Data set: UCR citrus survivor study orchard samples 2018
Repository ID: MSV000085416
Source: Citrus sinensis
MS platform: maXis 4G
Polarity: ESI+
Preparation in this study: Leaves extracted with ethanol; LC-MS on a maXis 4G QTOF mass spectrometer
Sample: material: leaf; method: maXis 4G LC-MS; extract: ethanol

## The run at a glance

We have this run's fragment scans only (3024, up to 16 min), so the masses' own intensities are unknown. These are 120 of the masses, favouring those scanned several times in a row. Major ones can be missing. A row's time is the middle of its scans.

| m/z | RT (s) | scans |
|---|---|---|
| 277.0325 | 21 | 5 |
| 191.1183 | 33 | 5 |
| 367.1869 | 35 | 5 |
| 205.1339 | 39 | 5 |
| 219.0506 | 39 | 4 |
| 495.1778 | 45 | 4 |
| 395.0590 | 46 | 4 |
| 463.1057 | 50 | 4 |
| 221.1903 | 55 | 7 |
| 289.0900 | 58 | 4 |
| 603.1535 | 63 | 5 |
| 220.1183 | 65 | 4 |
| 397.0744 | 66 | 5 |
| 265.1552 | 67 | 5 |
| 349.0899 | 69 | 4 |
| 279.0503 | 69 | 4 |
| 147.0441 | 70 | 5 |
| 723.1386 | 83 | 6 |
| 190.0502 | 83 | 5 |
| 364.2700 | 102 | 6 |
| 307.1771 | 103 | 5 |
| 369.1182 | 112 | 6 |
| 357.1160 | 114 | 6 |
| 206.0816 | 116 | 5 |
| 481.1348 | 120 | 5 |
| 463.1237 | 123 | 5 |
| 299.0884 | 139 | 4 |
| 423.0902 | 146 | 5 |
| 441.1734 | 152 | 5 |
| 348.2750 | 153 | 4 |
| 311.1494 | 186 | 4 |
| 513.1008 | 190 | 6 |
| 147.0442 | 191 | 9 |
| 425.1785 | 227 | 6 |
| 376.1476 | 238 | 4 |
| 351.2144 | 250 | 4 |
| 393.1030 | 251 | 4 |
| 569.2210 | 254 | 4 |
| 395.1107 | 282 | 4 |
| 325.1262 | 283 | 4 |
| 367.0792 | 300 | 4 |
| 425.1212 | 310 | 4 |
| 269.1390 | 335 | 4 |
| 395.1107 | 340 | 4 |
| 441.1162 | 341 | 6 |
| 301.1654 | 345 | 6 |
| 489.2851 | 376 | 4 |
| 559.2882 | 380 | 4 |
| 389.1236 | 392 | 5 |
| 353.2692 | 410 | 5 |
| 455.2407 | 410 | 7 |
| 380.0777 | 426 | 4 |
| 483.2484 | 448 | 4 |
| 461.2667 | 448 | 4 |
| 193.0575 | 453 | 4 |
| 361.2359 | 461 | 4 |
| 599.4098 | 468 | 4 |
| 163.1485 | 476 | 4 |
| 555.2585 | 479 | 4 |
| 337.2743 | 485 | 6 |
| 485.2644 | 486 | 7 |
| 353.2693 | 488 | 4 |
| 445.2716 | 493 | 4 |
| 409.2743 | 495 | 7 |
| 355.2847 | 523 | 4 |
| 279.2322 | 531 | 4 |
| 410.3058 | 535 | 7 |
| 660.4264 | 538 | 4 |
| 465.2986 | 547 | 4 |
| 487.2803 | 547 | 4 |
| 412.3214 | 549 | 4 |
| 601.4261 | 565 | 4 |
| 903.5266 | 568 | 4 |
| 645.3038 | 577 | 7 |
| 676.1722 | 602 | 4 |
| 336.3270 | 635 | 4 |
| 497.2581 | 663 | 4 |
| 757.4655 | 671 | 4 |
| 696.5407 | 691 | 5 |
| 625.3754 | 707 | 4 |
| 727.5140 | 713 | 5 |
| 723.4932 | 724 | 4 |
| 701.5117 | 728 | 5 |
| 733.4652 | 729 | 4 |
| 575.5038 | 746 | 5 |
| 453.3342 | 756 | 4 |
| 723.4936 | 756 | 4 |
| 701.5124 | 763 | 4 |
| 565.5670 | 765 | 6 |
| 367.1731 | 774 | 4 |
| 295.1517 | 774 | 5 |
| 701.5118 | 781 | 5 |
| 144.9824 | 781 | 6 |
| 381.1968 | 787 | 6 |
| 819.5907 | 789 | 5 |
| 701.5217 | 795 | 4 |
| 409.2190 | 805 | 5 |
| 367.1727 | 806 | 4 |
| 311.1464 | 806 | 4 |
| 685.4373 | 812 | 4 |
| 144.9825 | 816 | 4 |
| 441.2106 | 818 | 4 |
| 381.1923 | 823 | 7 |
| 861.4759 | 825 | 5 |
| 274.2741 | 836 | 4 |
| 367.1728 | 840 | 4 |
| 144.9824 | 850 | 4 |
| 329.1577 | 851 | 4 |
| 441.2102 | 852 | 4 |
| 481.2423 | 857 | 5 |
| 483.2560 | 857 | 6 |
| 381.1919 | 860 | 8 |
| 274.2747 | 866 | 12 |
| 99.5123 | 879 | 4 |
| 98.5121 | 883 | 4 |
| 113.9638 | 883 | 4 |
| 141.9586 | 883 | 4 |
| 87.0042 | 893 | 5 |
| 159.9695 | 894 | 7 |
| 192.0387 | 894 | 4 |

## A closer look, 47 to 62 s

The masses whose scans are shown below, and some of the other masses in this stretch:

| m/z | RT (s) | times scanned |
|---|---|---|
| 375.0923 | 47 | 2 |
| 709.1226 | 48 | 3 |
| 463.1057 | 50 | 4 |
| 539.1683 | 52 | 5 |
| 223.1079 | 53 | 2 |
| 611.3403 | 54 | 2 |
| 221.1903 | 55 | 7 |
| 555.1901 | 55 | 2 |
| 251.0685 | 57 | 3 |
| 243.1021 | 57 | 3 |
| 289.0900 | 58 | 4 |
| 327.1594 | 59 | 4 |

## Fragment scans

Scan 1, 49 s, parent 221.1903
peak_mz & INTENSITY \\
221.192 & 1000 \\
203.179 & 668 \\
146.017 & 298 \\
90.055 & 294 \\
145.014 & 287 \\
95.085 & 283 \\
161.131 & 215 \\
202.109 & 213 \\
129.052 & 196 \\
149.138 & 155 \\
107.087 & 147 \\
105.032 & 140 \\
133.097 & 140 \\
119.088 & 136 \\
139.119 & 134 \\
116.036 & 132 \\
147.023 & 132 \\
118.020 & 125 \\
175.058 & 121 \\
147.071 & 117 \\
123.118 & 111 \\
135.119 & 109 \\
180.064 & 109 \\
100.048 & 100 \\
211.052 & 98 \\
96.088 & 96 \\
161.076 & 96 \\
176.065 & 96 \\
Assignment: Losses from the precursor: H2O to 203.179. Small ions: 95.085 C7H11+.

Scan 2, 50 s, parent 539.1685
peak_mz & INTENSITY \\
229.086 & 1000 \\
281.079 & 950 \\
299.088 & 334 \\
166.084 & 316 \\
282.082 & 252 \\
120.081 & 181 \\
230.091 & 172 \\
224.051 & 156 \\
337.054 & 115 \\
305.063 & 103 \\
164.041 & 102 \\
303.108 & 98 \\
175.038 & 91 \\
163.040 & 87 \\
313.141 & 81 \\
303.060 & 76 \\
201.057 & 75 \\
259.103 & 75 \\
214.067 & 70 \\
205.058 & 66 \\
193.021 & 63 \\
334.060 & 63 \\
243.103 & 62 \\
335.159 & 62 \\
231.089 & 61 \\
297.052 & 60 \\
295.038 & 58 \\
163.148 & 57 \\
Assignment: Small ions: 163.148 C12H19+, 120.081 C8H10N+. Often a marker: 120.081 (phenylalanine immonium); isomers are possible.

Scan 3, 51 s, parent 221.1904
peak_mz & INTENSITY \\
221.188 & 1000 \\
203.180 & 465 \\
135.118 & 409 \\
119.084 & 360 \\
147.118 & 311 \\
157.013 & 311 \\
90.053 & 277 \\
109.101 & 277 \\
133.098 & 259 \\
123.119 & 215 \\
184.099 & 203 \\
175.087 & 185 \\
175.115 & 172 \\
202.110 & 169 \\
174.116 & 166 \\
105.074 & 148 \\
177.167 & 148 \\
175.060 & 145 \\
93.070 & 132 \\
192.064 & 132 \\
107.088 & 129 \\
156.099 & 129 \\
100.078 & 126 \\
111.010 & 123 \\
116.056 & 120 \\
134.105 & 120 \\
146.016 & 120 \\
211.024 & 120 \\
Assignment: Losses from the precursor: H2O to 203.180. Small ions: 109.101 C8H13+, 93.070 C7H9+.

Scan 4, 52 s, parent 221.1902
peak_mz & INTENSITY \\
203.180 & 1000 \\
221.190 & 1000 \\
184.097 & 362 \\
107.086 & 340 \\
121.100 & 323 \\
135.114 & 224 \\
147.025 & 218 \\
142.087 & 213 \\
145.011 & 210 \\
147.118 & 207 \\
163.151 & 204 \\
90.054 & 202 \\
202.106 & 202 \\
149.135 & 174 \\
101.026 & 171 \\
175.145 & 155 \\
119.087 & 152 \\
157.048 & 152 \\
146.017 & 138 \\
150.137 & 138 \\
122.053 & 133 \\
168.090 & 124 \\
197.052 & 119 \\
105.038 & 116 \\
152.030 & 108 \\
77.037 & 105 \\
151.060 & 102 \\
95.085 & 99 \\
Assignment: Composition C15H25O+; not identified further.

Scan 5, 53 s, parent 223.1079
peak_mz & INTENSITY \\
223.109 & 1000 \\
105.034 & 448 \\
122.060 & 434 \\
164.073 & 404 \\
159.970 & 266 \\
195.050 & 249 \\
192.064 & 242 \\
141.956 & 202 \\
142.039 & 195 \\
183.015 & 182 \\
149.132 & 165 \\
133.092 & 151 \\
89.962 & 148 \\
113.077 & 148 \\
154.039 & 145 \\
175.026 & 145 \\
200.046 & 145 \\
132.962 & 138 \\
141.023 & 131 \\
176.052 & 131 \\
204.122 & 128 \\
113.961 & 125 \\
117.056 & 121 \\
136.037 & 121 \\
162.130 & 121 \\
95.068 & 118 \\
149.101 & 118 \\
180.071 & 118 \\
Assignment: Small ions: 122.060 C7H8NO+.

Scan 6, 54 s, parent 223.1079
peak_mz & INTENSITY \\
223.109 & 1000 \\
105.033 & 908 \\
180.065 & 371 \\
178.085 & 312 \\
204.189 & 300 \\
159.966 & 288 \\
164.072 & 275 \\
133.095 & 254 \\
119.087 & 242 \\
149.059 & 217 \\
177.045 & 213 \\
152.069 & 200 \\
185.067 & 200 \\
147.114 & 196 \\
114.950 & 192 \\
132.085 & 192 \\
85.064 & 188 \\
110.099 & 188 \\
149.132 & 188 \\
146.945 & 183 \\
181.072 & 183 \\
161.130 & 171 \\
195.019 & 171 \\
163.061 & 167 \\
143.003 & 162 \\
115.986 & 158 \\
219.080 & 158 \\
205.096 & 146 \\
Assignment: Best ion formula, uncertain: C11H15N2O3+. Much of the strong signal is not assigned to this ion.

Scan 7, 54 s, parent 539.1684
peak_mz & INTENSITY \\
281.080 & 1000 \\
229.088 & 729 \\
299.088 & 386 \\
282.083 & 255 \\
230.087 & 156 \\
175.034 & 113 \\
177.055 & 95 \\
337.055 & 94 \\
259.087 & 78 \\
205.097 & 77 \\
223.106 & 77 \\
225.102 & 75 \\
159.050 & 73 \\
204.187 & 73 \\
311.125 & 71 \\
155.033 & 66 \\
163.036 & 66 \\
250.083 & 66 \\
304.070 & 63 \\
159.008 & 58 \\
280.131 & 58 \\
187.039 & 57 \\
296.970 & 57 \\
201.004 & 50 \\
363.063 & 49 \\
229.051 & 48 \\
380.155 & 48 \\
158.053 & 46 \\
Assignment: Composition C30H28NaO8+; not identified further.

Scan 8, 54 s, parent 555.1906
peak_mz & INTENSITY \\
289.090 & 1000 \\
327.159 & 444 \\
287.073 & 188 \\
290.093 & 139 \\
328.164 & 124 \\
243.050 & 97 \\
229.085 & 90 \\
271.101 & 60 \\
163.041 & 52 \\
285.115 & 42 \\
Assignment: Best ion formula, uncertain: C20H36NaO16+. A better scan would help confirm this. Estimated probability 0.76.
Annotated peaks: 289.090 = C10H18NaO8+ | 287.073 = C10H16NaO8+ | 243.050 = C10H11O7+ | 229.085 = C14H13O3+

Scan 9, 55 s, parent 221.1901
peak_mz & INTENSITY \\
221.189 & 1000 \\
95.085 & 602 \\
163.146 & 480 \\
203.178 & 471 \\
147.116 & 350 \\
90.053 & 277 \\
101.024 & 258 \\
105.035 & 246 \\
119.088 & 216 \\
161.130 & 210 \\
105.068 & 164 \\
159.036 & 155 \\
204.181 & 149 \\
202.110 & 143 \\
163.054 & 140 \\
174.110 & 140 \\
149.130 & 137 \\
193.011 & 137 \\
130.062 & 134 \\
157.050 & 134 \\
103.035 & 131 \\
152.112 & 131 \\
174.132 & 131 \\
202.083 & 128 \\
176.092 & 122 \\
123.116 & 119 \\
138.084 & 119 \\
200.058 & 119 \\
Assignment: Composition C15H25O+; not identified further. Much of the strong signal is not assigned to this ion.

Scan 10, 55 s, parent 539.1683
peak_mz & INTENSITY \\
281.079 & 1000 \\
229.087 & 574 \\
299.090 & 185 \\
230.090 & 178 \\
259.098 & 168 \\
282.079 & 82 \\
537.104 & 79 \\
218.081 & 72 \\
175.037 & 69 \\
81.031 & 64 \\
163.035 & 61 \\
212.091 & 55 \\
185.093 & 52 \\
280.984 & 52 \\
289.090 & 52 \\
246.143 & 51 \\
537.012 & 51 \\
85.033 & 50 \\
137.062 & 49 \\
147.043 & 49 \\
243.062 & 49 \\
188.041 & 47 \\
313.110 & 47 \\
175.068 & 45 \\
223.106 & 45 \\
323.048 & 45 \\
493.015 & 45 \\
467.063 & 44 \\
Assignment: Composition C30H28NaO8+; not identified further.

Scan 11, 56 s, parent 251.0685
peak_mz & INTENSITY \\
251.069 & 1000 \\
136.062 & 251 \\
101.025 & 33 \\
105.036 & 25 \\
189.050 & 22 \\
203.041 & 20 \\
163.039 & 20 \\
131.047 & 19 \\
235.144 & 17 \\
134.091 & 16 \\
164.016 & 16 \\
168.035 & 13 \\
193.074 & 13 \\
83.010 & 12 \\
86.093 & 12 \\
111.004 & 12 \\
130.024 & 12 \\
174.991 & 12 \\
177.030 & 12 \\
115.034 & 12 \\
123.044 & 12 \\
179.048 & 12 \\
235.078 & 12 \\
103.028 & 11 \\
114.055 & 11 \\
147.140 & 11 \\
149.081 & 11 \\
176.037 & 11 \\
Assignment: Best ion formula, uncertain: C14H12NaO3+. Another ion of the same compound would help confirm this.

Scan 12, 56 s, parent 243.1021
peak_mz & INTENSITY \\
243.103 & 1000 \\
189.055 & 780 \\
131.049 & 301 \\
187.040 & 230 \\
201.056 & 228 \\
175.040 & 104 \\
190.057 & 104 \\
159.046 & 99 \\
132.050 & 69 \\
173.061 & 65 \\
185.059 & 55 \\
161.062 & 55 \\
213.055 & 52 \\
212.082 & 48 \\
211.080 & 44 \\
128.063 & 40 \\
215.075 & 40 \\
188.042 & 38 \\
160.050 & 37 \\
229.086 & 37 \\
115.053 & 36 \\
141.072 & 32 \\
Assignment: Ion C15H15O3+, likely [M+H]+ of C15H14O3; structure open. A better scan would help confirm this. Estimated probability 0.74.
Annotated peaks: 243.103 = C15H15O3+ (precursor) | 229.086 = C14H13O3+ (CH2 lost) | 213.055 = C13H9O3+ (C2H6 lost) | 189.055 = C11H9O3+ (C4H6 lost) | 187.040 = C11H7O3+ (C4H8 lost) | 185.059 = C12H9O2+ (C3H6O lost) | 173.061 = C11H9O2+ (C4H6O lost) | 131.049 = C9H7O+ (C6H8O2 lost)

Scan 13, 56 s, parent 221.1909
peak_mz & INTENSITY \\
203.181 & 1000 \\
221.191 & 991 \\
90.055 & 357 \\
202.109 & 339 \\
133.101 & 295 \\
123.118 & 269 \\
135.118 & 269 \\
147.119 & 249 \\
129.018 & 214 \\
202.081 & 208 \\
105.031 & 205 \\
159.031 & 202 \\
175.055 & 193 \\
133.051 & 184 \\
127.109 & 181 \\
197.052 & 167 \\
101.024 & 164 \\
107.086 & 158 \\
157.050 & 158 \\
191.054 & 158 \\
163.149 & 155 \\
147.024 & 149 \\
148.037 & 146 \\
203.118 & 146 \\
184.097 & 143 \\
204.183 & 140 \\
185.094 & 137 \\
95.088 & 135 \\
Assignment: Best ion formula, uncertain: C15H25O+. Much of the strong signal is not assigned to this ion.

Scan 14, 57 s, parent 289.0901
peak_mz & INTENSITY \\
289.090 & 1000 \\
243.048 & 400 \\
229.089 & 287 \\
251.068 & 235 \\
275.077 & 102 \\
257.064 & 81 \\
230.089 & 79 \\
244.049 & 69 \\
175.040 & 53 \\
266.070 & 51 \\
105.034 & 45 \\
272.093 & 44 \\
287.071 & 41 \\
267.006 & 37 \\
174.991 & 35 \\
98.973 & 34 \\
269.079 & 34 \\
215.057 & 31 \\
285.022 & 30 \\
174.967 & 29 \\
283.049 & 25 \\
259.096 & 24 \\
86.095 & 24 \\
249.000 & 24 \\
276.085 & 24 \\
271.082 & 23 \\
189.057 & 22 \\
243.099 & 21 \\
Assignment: Losses from the precursor: CH4O to 257.064, C2H6O to 243.048.

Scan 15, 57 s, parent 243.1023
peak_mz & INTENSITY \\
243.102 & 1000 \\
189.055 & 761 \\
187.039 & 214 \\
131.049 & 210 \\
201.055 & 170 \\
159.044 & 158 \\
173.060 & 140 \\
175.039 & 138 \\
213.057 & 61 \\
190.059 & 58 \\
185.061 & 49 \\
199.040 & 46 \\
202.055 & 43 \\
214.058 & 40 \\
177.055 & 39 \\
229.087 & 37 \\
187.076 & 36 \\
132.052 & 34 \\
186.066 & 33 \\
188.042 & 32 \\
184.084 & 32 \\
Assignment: Composition C15H15O3+; not identified further. Estimated probability 1.00. Likely class: Coumarins and derivatives.
Annotated peaks: 243.102 = C15H15O3+ (precursor) | 201.055 = C12H9O3+ (C3H6 lost) | 189.055 = C11H9O3+ (C4H6 lost) | 187.076 = C12H11O2+ (C3H4O lost) | 187.039 = C11H7O3+ (C4H8 lost) | 177.055 = C10H9O3+ (C5H6 lost) | 175.039 = C10H7O3+ (C5H8 lost) | 173.060 = C11H9O2+ (C4H6O lost) | 159.044 = C10H7O2+ (C5H8O lost) | 131.049 = C9H7O+ (C6H8O2 lost)

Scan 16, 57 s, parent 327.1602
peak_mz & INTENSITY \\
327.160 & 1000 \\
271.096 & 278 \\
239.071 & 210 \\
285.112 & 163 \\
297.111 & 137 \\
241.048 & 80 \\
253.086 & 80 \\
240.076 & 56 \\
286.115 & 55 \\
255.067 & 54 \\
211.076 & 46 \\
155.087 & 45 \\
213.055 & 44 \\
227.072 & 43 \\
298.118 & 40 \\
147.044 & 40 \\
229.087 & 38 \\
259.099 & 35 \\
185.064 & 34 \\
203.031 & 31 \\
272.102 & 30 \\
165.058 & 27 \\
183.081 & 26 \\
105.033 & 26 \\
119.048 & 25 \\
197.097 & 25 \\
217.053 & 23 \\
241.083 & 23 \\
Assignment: Ion C20H23O4+, likely [M+H]+ of C20H22O4; structure open. Estimated probability 0.98.
Ranked candidates for C20H22O4 [M+H]+: Dentatin, C=CC(C)(C)c1c2c(c(OC)c3ccc(=O)oc13)C=CC(C)(C)O2: 0.29 | C=CC(C)(C)c1c(OC)c2c(c3ccc(=O)oc13)OC(C)(C)C=C2: 0.17 | not listed: 0.54
Annotated peaks: 327.160 = C20H23O4+ (precursor) | 285.112 = C17H17O4+ (C3H6 lost) | 271.096 = C16H15O4+ (C4H8 lost) | 253.086 = C16H13O3+ (C4H10O lost) | 239.071 = C15H11O3+ (C5H12O lost) | 213.055 = C13H9O3+ (C7H14O lost) | 211.076 = C14H11O2+ (C6H12O2 lost) | 197.097 = C14H13O+ (C6H10O3 lost) | 183.081 = C13H11O+ (C7H12O3 lost) | 147.044 = C9H7O2+ (C11H16O2 lost) | 105.033 = C7H5O+

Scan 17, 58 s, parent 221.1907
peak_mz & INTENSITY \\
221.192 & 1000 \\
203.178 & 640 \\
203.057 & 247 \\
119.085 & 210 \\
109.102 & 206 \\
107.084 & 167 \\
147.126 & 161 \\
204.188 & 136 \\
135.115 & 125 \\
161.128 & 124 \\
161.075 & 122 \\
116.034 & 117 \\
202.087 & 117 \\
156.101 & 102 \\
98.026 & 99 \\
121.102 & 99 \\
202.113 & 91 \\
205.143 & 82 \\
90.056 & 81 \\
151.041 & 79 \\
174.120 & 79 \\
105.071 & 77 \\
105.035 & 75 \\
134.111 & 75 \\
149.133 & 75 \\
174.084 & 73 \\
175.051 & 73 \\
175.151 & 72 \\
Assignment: Small ions: 109.102 C8H13+.

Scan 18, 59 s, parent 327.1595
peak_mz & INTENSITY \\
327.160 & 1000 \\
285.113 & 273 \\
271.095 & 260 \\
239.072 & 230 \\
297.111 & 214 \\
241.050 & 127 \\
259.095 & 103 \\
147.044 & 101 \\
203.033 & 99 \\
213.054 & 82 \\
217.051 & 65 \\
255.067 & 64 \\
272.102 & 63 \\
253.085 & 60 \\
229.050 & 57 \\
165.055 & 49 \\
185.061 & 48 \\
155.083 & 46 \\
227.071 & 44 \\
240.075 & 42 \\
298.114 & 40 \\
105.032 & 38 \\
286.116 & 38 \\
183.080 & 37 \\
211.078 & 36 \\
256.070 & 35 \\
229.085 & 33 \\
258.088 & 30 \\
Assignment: Ion C20H23O4+, likely [M+H]+ of C20H22O4; structure open.

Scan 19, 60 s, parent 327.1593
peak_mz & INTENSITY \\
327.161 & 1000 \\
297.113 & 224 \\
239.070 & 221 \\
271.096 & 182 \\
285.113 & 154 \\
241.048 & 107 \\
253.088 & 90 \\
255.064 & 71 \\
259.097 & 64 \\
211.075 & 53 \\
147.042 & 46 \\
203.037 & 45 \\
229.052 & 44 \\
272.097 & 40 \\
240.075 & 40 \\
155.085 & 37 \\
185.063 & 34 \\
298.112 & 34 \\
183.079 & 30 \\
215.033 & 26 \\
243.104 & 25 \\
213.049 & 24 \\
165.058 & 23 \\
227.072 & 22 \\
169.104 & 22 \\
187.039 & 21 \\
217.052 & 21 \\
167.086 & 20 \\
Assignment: Composition C20H23O4+; not identified further. A better scan would help confirm this.

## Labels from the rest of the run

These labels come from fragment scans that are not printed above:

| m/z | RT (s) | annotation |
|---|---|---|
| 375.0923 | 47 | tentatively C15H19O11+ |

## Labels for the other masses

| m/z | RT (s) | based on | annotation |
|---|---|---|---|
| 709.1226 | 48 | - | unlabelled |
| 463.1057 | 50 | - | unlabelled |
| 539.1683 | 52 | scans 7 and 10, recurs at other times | probably C30H28NaO8+ (perhaps background, or a peak's tail) |
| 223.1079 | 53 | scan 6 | tentatively C11H15N2O3+ (the spectrum may be mixed) |
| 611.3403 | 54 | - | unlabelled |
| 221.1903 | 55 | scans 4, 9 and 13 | probably C15H25O+ |
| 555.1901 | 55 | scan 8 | tentatively C20H36NaO16+ |
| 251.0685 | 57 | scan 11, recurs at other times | tentatively C14H12NaO3+ (perhaps background, or a peak's tail) |
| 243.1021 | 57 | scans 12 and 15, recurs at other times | probably C15H14O3 [M+H]+ (perhaps background, or a peak's tail) |
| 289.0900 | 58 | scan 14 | unlabelled |
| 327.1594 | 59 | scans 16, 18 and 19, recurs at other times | probably C20H22O4 [M+H]+ (perhaps background, or a peak's tail) |